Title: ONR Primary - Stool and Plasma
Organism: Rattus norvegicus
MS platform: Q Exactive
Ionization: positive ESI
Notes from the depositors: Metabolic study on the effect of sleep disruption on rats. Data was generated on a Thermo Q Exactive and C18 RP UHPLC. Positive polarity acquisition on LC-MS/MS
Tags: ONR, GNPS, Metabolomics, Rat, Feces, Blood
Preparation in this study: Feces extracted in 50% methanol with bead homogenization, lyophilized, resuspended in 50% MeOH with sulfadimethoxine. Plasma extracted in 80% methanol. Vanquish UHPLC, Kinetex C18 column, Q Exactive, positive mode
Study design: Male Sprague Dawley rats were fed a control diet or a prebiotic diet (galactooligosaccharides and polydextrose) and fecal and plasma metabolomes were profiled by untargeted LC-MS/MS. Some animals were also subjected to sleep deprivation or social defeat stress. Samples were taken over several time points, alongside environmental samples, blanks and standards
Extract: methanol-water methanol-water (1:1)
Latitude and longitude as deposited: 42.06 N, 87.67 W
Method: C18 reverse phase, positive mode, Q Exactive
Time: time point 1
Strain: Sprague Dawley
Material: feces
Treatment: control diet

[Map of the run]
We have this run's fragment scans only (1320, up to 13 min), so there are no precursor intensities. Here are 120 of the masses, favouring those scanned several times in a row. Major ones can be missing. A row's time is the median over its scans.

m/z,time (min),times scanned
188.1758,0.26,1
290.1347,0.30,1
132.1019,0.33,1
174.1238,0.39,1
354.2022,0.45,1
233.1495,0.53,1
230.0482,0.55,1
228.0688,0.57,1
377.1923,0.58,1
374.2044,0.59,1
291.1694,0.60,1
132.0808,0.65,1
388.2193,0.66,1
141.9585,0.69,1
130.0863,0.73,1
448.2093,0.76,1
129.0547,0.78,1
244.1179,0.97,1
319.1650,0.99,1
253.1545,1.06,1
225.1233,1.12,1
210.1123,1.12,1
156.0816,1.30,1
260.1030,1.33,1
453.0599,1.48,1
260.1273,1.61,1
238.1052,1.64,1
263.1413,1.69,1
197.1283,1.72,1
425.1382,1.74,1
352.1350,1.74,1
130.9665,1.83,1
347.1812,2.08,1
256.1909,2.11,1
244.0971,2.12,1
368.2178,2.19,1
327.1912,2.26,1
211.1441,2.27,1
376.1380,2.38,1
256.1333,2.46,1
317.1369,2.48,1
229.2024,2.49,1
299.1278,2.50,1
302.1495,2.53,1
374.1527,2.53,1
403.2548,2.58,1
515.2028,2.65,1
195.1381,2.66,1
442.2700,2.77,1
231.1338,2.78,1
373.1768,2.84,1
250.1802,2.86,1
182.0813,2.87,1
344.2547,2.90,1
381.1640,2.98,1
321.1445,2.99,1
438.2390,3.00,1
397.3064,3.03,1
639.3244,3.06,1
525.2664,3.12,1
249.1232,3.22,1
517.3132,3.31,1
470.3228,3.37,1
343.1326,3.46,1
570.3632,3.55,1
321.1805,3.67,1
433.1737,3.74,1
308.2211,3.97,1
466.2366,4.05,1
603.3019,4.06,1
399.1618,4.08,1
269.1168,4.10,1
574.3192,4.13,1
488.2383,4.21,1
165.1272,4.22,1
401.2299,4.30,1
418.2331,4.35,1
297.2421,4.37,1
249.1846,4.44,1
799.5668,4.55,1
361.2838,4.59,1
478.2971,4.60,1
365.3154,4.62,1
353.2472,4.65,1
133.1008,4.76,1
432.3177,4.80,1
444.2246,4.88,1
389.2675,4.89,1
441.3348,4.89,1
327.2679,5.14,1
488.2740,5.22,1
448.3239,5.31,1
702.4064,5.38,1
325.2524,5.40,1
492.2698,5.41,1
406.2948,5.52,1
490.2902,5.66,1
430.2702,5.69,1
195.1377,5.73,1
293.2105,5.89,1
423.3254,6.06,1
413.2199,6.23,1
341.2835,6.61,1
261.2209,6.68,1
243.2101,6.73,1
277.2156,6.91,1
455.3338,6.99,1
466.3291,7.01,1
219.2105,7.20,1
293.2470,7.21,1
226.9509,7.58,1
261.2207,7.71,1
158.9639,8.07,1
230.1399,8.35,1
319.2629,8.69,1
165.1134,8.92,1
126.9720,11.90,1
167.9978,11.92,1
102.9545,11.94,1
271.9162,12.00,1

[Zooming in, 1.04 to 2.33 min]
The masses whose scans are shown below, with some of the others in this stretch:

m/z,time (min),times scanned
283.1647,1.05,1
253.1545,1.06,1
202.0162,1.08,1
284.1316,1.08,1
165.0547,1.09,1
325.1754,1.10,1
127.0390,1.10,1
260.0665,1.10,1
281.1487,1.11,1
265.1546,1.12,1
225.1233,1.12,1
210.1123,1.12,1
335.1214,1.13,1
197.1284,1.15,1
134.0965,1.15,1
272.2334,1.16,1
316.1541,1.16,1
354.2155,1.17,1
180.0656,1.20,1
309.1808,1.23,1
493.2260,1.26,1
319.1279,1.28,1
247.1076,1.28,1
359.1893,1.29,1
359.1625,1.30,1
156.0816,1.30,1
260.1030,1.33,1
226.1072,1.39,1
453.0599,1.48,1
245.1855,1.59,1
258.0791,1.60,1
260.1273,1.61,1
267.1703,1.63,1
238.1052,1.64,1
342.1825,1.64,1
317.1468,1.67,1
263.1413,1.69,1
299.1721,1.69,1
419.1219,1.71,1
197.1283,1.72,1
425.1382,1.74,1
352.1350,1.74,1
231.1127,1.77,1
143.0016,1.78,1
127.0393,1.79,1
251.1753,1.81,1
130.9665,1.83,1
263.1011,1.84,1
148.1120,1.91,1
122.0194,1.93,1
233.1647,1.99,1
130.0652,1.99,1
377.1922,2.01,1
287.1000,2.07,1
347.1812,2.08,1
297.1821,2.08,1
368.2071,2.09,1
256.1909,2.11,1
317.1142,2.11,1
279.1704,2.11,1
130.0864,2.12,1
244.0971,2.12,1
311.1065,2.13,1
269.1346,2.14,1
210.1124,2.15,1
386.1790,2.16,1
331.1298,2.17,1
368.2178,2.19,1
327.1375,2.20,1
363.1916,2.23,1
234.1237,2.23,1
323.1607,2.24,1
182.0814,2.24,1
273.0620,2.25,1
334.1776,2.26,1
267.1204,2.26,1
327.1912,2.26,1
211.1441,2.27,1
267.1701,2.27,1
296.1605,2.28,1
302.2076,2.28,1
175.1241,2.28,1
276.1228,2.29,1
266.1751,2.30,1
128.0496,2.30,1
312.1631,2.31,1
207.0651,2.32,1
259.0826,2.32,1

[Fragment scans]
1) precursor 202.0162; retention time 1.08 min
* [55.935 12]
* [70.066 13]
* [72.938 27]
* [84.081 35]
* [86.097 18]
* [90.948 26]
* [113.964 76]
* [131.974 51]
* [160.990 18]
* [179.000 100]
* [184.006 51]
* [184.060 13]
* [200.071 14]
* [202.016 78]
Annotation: Probably not a sample metabolite as such: iron adduct ion, FeC6H12NO3+.

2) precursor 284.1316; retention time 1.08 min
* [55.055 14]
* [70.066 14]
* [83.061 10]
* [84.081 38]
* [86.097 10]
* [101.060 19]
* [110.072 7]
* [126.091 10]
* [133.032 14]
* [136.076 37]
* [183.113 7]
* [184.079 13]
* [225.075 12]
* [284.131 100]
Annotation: Formula candidates: C14H22NO3S+, score 0.73. The first would be C14H21NO3S as [M+H]+. Under C14H22NO3S+: assigned ions: 184.079 C9H14NOS+, 136.076 C8H10NO+, 133.032 C5H9O2S+, 126.091 C7H12NO+, 101.060 C5H9O2+, 86.097 C5H12N+, 84.081 C5H10N+, 70.066 C4H8N+, 55.055 C4H7+.

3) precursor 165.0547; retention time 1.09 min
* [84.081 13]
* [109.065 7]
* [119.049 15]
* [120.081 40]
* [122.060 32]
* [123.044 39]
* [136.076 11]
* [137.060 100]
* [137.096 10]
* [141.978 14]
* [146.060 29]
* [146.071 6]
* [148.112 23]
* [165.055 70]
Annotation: Neutral losses: CO to 137.060, C2H2O to 123.044, CH2O2 to 119.049. By mass alone: 123.044 C7H7O2+, 109.065 C7H9O+.

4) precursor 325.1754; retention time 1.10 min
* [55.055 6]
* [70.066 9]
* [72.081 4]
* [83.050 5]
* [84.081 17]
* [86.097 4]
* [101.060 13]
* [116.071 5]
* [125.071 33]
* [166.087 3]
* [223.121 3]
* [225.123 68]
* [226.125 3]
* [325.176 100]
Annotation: Tentative composition C16H25N2O5+. This spectrum alone may not be enough to confirm it.
Peaks:
  325.176: precursor
  225.123: C11H17N2O3+
  166.087: C9H12NO2+
  125.071: C6H9N2O+
  116.071: C5H10NO2+
  101.060: C5H9O2+
  86.097: C5H12N+
  84.081: C5H10N+
  83.050: C5H7O+
  72.081: C4H10N+
  70.066: C4H8N+
  55.055: C4H7+

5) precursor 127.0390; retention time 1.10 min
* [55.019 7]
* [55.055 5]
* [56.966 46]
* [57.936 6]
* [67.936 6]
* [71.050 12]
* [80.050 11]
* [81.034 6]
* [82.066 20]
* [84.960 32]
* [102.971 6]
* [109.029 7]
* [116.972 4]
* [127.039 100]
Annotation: Composition C6H7O3+; not identified further. This scan alone may not settle the call.

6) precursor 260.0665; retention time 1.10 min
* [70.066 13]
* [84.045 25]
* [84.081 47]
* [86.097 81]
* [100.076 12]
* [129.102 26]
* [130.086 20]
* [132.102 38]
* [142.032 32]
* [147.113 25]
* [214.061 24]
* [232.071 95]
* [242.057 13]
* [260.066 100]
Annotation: Neutral losses: H2O to 242.057, CO to 232.071, CH2O2 to 214.061. By mass alone: 132.102 C6H14NO2+, 100.076 C5H10NO+, 84.045 C4H6NO+, 70.066 C4H8N+. Commonly read as 84.045 (glutamate or glutamine fragment), though other structures fit.

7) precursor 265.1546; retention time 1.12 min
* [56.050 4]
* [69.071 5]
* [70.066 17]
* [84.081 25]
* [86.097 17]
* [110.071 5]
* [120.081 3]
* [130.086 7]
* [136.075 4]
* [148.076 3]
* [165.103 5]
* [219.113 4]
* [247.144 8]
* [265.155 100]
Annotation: Tentative composition C14H21N2O3+. This scan alone may not settle the call.
Peaks:
  265.155: precursor
  247.144: C14H19N2O2+ (H2O lost)
  219.113: C12H15N2O2+ (C2H6O lost)
  165.103: C9H13N2O+
  148.076: C9H10NO+
  136.075: C8H10NO+
  130.086: C6H12NO2+
  120.081: C8H10N+
  86.097: C5H12N+
  84.081: C5H10N+
  70.066: C4H8N+
  69.071: C5H9+
  56.050: C3H6N+

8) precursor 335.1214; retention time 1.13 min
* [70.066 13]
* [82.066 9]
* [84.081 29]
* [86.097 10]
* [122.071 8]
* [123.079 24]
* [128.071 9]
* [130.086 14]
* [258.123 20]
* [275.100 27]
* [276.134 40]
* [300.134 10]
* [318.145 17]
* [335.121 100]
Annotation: Tentative composition C14H20N2NaO6+. Another ion of the same compound would help confirm this.
Peaks:
  335.121: precursor
  275.100: C12H16N2NaO4+ (C2H4O2 lost)
  130.086: C6H12NO2+
  128.071: C6H10NO2+
  123.079: C6H12NaO+
  86.097: C5H12N+
  84.081: C5H10N+
  82.066: C5H8N+
  70.066: C4H8N+

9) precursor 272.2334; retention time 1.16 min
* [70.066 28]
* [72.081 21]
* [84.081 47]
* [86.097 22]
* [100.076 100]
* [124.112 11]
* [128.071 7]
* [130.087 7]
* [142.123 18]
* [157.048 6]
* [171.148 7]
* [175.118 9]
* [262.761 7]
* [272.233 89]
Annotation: C14H30N3O2+; most likely C14H29N3O2 as [M+H]+. No structure assigned.
Peaks:
  272.233: precursor
  142.123: C8H16NO+
  130.087: C6H12NO2+
  128.071: C6H10NO2+
  124.112: C8H14N+
  100.076: C5H10NO+
  86.097: C5H12N+
  84.081: C5H10N+
  72.081: C4H10N+
  70.066: C4H8N+

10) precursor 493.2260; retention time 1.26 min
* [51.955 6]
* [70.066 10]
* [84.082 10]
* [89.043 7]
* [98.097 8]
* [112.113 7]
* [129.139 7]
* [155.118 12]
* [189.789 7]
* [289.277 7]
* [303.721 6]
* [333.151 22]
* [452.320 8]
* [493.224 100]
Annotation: By mass alone: 129.139 C7H17N2+, 112.113 C7H14N+, 98.097 C6H12N+, 84.082 C5H10N+, 70.066 C4H8N+. Commonly read as 84.082 (lysine or pipecolate immonium), 70.066 (proline immonium), though other structures fit.

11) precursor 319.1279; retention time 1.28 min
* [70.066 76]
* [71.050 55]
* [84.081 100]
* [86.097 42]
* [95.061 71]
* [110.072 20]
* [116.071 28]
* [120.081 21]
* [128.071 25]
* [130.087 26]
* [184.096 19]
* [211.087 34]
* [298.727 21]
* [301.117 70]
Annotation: Formula candidates: C16H19N2O5+, score 0.90. The first would be C16H18N2O5 as [M+H]+. Under C16H19N2O5+: assigned ions: 211.087 C13H11N2O+, 130.087 C6H12NO2+, 128.071 C6H10NO2+, 120.081 C8H10N+, 116.071 C5H10NO2+, 95.061 C5H7N2+, 86.097 C5H12N+, 84.081 C5H10N+, 71.050 C4H7O+, 70.066 C4H8N+.

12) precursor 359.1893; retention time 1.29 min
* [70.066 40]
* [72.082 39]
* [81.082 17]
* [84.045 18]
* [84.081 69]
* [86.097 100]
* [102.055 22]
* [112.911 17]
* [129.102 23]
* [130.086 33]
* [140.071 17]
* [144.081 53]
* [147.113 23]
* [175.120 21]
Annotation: By mass alone: 147.113 C6H15N2O2+, 144.081 C10H10N+, 140.071 C7H10NO2+, 102.055 C4H8NO2+, 86.097 C5H12N+, 84.081 C5H10N+, 84.045 C4H6NO+, 72.082 C4H10N+, 70.066 C4H8N+. Commonly read as 86.097 (leucine or isoleucine immonium), 84.081 (lysine or pipecolate immonium), 84.045 (glutamate or glutamine fragment), though other structures fit.

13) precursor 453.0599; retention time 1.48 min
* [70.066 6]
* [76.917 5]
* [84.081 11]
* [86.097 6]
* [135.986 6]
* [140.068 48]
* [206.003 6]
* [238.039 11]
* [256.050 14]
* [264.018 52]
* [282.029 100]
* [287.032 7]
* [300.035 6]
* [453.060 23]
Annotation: By mass alone: 86.097 C5H12N+, 84.081 C5H10N+, 70.066 C4H8N+.

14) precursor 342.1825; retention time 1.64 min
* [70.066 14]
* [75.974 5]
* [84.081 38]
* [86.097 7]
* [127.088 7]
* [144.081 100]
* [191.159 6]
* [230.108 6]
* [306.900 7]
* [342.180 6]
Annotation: By mass alone: 144.081 C10H10N+, 86.097 C5H12N+, 84.081 C5H10N+, 70.066 C4H8N+. Commonly read as 84.081 (lysine or pipecolate immonium), though other structures fit.

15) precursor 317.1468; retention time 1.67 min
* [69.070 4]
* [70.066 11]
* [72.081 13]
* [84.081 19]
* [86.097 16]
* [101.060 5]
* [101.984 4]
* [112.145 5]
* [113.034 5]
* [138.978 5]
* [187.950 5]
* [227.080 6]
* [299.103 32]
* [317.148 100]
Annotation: Tentative composition C15H22N2NaO4+. Likely class: Carboxylic acids and derivatives. Another ion of the same compound would help confirm this.
Peaks:
  317.148: precursor
  227.080: C11H12N2NaO2+ (C4H10O2 lost)
  113.034: C4H5N2O2+
  101.060: C5H9O2+
  86.097: C5H12N+
  84.081: C5H10N+
  72.081: C4H10N+
  70.066: C4H8N+
  69.070: C5H9+

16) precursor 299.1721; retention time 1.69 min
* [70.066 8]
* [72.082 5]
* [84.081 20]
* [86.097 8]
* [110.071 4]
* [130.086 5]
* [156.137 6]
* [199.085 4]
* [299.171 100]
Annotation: By mass alone: 110.071 C5H8N3+, 86.097 C5H12N+, 84.081 C5H10N+, 72.082 C4H10N+, 70.066 C4H8N+. Commonly read as 110.071 (histidine immonium), 86.097 (leucine or isoleucine immonium), 84.081 (lysine or pipecolate immonium), though other structures fit.

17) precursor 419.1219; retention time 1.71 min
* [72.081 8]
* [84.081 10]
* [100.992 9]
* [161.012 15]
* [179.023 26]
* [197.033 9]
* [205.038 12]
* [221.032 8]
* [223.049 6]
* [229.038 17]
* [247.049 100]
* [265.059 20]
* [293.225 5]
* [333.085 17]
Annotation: Reads as metal adduct ion.

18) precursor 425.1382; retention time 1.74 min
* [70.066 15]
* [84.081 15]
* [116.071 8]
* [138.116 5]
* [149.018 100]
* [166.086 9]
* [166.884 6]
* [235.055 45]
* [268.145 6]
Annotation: By mass alone: 116.071 C5H10NO2+, 84.081 C5H10N+, 70.066 C4H8N+.

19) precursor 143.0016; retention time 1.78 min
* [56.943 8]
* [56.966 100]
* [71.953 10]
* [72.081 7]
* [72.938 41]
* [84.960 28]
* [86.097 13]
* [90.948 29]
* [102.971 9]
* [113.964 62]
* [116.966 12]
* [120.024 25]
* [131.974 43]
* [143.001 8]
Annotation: Reads as inorganic or metal-containing ion.

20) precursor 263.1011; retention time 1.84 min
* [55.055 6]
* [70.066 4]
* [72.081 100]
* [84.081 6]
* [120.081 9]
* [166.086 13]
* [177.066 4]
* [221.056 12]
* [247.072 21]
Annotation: Neutral losses: C3H6 to 221.056. By mass alone: 120.081 C8H10N+, 84.081 C5H10N+, 72.081 C4H10N+, 55.055 C4H7+.

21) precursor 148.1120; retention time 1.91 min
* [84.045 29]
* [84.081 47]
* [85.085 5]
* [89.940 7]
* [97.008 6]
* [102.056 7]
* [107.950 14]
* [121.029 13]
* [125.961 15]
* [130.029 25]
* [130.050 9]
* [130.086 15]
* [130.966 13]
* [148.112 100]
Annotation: By mass alone: 84.081 C5H10N+. Commonly read as 84.081 (lysine or pipecolate immonium), though other structures fit.

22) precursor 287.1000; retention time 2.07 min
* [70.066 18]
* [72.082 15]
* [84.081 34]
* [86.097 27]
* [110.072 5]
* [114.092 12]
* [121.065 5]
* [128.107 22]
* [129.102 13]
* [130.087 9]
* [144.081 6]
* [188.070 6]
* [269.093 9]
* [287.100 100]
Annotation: Tentative composition C13H16N2NaO4+. Another ion of the same compound would help confirm this.
Peaks:
  287.100: precursor
  188.070: C11H10NO2+ (C2H6NNaO2 lost)
  144.081: C10H10N+
  130.087: C6H12NO2+
  129.102: C6H13N2O+
  128.107: C7H14NO+
  121.065: C8H9O+
  114.092: C6H12NO+
  86.097: C5H12N+
  84.081: C5H10N+
  72.082: C4H10N+
  70.066: C4H8N+

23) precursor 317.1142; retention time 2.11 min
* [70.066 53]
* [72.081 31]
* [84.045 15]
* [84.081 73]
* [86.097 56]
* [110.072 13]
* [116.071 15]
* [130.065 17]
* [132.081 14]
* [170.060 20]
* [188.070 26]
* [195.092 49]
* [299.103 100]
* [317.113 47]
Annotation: By mass alone: 132.081 C9H10N+, 130.065 C9H8N+, 116.071 C5H10NO2+, 110.072 C5H8N3+, 86.097 C5H12N+, 84.081 C5H10N+, 84.045 C4H6NO+, 72.081 C4H10N+, 70.066 C4H8N+. Commonly read as 130.065 (indole methylene), 86.097 (leucine or isoleucine immonium), 84.081 (lysine or pipecolate immonium), though other structures fit. Formula candidates: C16H17N2O5+, score 0.16.

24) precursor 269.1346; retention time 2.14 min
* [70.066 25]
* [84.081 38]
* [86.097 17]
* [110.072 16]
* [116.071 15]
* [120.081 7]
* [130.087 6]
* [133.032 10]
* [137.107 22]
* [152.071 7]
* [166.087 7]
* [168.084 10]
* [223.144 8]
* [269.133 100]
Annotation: By mass alone: 130.087 C6H12NO2+, 116.071 C5H10NO2+, 70.066 C4H8N+. Commonly read as 70.066 (proline immonium), though other structures fit.

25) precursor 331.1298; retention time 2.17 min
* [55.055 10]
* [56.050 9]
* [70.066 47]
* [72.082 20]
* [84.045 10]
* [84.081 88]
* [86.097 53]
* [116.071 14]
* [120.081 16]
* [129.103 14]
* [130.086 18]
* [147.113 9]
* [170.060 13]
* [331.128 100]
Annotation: By mass alone: 147.113 C6H15N2O2+, 130.086 C6H12NO2+, 129.103 C6H13N2O+, 120.081 C8H10N+, 116.071 C5H10NO2+, 86.097 C5H12N+, 84.081 C5H10N+, 84.045 C4H6NO+, 72.082 C4H10N+, 70.066 C4H8N+, 55.055 C4H7+. Commonly read as 120.081 (phenylalanine immonium), 86.097 (leucine or isoleucine immonium), 84.081 (lysine or pipecolate immonium), though other structures fit. Formula candidates: C17H19N2O5+, score 0.10.

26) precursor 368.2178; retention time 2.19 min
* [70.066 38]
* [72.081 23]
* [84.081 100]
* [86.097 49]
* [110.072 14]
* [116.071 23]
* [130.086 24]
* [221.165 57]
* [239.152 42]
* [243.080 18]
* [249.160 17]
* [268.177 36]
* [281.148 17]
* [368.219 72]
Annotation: Tentative composition C18H30N3O5+. This scan alone may not settle the call.
Peaks:
  368.219: precursor
  249.160: C14H21N2O2+
  239.152: C13H21NO3+•
  221.165: C13H21N2O+
  130.086: C6H12NO2+
  116.071: C5H10NO2+
  110.072: C5H8N3+
  86.097: C5H12N+
  84.081: C5H10N+
  72.081: C4H10N+
  70.066: C4H8N+

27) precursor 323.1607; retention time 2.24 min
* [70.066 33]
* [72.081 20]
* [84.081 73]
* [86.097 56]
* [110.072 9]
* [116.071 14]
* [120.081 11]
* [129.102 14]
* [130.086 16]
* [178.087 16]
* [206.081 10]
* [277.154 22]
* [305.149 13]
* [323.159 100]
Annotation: Neutral losses: C8H13NO5 to 120.081. Formula candidates: C16H23N2O5+, score 0.77. The first would be C16H22N2O5 as [M+H]+. Under C16H23N2O5+: assigned product ions: 305.149 C16H21N2O4+, 277.154 C15H21N2O3+, 206.081 C11H12NO3+, 178.087 C10H12NO2+, 130.086 C6H12NO2+, 129.102 C6H13N2O+, 120.081 C8H10N+, 116.071 C5H10NO2+, 86.097 C5H12N+, 84.081 C5H10N+, 72.081 C4H10N+, 70.066 C4H8N+.

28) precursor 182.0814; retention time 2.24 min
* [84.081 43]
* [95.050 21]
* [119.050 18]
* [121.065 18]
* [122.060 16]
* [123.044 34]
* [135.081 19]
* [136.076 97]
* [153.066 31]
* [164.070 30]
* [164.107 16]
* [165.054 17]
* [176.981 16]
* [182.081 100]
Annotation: C9H12NO3+; most likely C9H11NO3 as [M+H]+. No structure assigned.
Possible structures for C9H11NO3 [M+H]+ (probability):
  Tyrosine, NC(Cc1ccc(O)cc1)C(=O)O (48%)
  none of these (52%)
Peaks:
  182.081: precursor
  165.054: C9H9O3+ (NH3 lost)
  164.070: C9H10NO2+ (H2O lost)
  136.076: C8H10NO+ (CH2O2 lost)
  123.044: C7H7O2+ (C2H5NO lost)
  122.060: C7H8NO+ (C2H4O2 lost)
  121.065: C8H9O+ (CH3NO2 lost)
  119.050: C8H7O+ (CH5NO2 lost)
  95.050: C6H7O+ (C3H5NO2 lost)
  84.081: C5H10N+ (C4H2O3 lost)

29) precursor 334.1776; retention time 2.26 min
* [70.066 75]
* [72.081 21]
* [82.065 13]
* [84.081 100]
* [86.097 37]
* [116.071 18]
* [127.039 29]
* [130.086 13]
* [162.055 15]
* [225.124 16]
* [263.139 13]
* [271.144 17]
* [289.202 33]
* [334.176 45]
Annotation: C14H28N3O4S+; most likely C14H27N3O4S as [M+H]+. No structure assigned. This scan alone may not settle the call.
Possible structures for C14H27N3O4S [M+H]+ (probability):
  Ala-Ile-Met, CCC(C)C(NC(=O)C(C)N)C(=O)NC(CCSC)C(=O)O (34%)
  none of these (66%)
Peaks:
  334.176: precursor
  225.124: C11H17N2O3+
  162.055: C9H8NO2+
  130.086: C6H12NO2+
  127.039: C6H7O3+
  116.071: C5H10NO2+
  86.097: C5H12N+
  84.081: C5H10N+
  82.065: C5H8N+
  72.081: C4H10N+
  70.066: C4H8N+

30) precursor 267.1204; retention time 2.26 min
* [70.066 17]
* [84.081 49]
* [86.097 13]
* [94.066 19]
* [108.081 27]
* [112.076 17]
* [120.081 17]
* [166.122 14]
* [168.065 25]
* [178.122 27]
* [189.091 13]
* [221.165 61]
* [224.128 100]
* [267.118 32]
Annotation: By mass alone: 120.081 C8H10N+, 112.076 C6H10NO+, 108.081 C7H10N+, 94.066 C6H8N+, 86.097 C5H12N+, 84.081 C5H10N+, 70.066 C4H8N+. Commonly read as 120.081 (phenylalanine immonium), 84.081 (lysine or pipecolate immonium), 70.066 (proline immonium), though other structures fit.

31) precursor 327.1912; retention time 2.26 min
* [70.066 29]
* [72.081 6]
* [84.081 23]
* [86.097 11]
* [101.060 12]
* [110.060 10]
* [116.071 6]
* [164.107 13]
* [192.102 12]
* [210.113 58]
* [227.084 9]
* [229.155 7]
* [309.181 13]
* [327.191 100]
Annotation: Tentative composition C16H27N2O5+.
Peaks:
  327.191: precursor
  309.181: C16H25N2O4+ (H2O lost)
  229.155: C11H21N2O3+ (C5H6O2 lost)
  210.113: C11H16NO3+
  192.102: C11H14NO2+
  164.107: C10H14NO+
  116.071: C5H10NO2+
  110.060: C6H8NO+
  101.060: C5H9O2+
  86.097: C5H12N+
  84.081: C5H10N+
  72.081: C4H10N+
  70.066: C4H8N+

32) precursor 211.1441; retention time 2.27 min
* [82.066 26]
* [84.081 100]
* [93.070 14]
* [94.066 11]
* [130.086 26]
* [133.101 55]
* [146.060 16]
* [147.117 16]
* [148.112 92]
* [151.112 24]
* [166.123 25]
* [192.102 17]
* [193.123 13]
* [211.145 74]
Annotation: Composition C11H19N2O2+; not identified further. Likely class: Carboxylic acids and derivatives.
Possible structures for C11H18N2O2 [M+H]+ (probability):
  NC(CCCCNC1=CC=CC1)C(=O)O (in silico) (11%)
  NC(CCCCN1C=CC=CC1)C(=O)O (in silico) (6%)
  none of these (83%)
Peaks:
  211.145: precursor
  166.123: C10H16NO+ (CH3NO lost)
  151.112: C10H15O+ (CH4N2O lost)
  148.112: C10H14N+ (CH5NO2 lost)
  133.101: C10H13+ (CH6N2O2 lost)
  130.086: C6H12NO2+ (C5H7N lost)
  94.066: C6H8N+
  93.070: C7H9+
  84.081: C5H10N+
  82.066: C5H8N+

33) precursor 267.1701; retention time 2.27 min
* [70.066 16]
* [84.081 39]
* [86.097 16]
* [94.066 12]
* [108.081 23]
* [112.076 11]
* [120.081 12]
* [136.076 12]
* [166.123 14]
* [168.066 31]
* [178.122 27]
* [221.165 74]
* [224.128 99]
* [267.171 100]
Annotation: Tentative composition C14H23N2O3+.
Peaks:
  267.171: precursor
  224.128: C12H18NO3+ (C2H5N lost)
  221.165: C13H21N2O+ (CH2O2 lost)
  178.122: C11H16NO+ (C3H7NO2 lost)
  168.066: C8H10NO3+ (C6H13N lost)
  166.123: C10H16NO+
  136.076: C8H10NO+
  120.081: C8H10N+
  112.076: C6H10NO+
  108.081: C7H10N+
  94.066: C6H8N+
  86.097: C5H12N+
  84.081: C5H10N+
  70.066: C4H8N+

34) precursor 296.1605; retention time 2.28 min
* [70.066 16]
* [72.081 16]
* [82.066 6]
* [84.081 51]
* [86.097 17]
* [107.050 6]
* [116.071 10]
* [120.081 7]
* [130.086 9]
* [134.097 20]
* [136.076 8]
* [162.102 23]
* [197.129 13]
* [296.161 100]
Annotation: Composition C14H22N3O4+; not identified further.
Possible structures for C14H18N2O4 [M+NH4]+ (probability):
  tyrosyl-proline, NC(Cc1ccc(O)cc1)C(=O)N1CCCC1C(=O)O (15%)
  prolyltyrosine, O=C(O)C(Cc1ccc(O)cc1)NC(=O)C1CCCN1 (5%)
  none of these (80%)
Peaks:
  296.161: precursor
  197.129: C10H17N2O2+ (C4H5NO2 lost)
  162.102: C9H12N3+
  136.076: C8H10NO+
  134.097: C9H12N+
  130.086: C6H12NO2+
  120.081: C8H10N+
  116.071: C5H10NO2+
  107.050: C7H7O+
  86.097: C5H12N+
  84.081: C5H10N+
  82.066: C5H8N+
  72.081: C4H10N+
  70.066: C4H8N+

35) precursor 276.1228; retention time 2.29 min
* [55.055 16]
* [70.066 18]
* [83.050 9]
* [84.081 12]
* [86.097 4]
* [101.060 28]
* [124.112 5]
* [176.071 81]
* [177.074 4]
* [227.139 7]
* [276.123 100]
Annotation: Composition C15H18NO4+; not identified further.
Peaks:
  276.123: precursor
  176.071: C10H10NO2+
  124.112: C8H14N+
  101.060: C5H9O2+
  86.097: C5H12N+
  84.081: C5H10N+
  83.050: C5H7O+
  70.066: C4H8N+
  55.055: C4H7+

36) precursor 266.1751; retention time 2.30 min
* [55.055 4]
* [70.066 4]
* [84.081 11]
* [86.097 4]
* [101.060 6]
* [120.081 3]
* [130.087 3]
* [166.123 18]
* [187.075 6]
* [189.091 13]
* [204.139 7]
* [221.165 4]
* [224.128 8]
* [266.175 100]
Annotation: Composition C15H24NO3+; not identified further.
Peaks:
  266.175: precursor
  224.128: C12H18NO3+ (C3H6 lost)
  204.139: C13H18NO+ (C2H6O2 lost)
  189.091: C12H13O2+
  166.123: C10H16NO+
  130.087: C6H12NO2+
  120.081: C8H10N+
  101.060: C5H9O2+
  86.097: C5H12N+
  84.081: C5H10N+
  70.066: C4H8N+
  55.055: C4H7+

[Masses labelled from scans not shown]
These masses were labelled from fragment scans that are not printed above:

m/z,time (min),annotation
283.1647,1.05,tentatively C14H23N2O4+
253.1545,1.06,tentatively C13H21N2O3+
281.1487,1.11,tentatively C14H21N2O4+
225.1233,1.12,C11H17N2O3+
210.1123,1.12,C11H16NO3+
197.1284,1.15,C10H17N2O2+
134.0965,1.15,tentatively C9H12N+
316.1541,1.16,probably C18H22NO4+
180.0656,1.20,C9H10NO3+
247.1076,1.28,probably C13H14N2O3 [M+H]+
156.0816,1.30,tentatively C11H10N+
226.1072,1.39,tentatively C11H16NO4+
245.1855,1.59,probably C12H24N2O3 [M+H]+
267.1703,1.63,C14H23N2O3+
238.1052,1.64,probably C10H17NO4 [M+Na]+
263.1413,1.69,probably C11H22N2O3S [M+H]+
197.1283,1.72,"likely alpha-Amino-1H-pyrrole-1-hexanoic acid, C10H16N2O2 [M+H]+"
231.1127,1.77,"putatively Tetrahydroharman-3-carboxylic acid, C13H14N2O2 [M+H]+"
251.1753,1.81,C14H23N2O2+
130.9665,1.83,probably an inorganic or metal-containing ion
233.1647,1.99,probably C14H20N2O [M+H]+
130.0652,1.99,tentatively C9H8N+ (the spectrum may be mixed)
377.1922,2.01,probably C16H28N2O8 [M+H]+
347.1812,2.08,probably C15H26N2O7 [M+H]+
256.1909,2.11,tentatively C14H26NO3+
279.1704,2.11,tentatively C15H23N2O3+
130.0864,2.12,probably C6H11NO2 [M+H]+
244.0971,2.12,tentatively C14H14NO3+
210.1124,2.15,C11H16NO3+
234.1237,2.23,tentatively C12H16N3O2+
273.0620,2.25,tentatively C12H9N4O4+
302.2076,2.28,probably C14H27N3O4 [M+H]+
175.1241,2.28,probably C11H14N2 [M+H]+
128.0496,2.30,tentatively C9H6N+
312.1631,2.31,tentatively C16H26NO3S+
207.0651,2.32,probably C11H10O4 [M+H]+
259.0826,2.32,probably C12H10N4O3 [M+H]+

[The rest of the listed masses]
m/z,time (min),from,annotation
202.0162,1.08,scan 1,probably an iron adduct ion
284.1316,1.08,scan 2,unknown
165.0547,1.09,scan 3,unknown
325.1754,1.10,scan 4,tentatively C16H25N2O5+
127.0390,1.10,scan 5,probably C6H7O3+
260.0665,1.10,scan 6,unknown
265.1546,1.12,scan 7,tentatively C14H21N2O3+
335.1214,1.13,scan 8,tentatively C14H20N2NaO6+
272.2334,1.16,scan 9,probably C14H29N3O2 [M+H]+
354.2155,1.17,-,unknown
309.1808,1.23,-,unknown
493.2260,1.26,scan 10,unknown
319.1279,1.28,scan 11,unknown
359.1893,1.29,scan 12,unknown
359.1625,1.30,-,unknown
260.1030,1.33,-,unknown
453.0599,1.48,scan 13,unknown
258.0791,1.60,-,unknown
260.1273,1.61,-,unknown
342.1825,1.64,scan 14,unknown
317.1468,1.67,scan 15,tentatively C15H22N2NaO4+
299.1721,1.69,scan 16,unknown
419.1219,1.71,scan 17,probably a metal adduct ion
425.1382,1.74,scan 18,unknown
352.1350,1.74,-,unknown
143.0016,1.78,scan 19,probably an inorganic or metal-containing ion
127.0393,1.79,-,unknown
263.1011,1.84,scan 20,unknown
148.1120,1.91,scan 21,unknown
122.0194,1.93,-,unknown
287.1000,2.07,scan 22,tentatively C13H16N2NaO4+
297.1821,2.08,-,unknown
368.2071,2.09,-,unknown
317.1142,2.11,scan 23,unknown
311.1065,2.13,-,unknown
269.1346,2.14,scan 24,unknown
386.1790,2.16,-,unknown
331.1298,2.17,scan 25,unknown
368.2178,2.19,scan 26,tentatively C18H30N3O5+
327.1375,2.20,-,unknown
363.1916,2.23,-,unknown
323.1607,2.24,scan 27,unknown
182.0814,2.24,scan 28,probably C9H11NO3 [M+H]+
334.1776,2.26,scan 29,probably C14H27N3O4S [M+H]+
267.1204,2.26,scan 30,unknown
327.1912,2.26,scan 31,tentatively C16H27N2O5+
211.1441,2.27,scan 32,C11H19N2O2+
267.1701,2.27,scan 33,tentatively C14H23N2O3+
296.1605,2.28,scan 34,C14H22N3O4+
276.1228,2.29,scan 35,C15H18NO4+
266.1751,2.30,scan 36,C15H24NO3+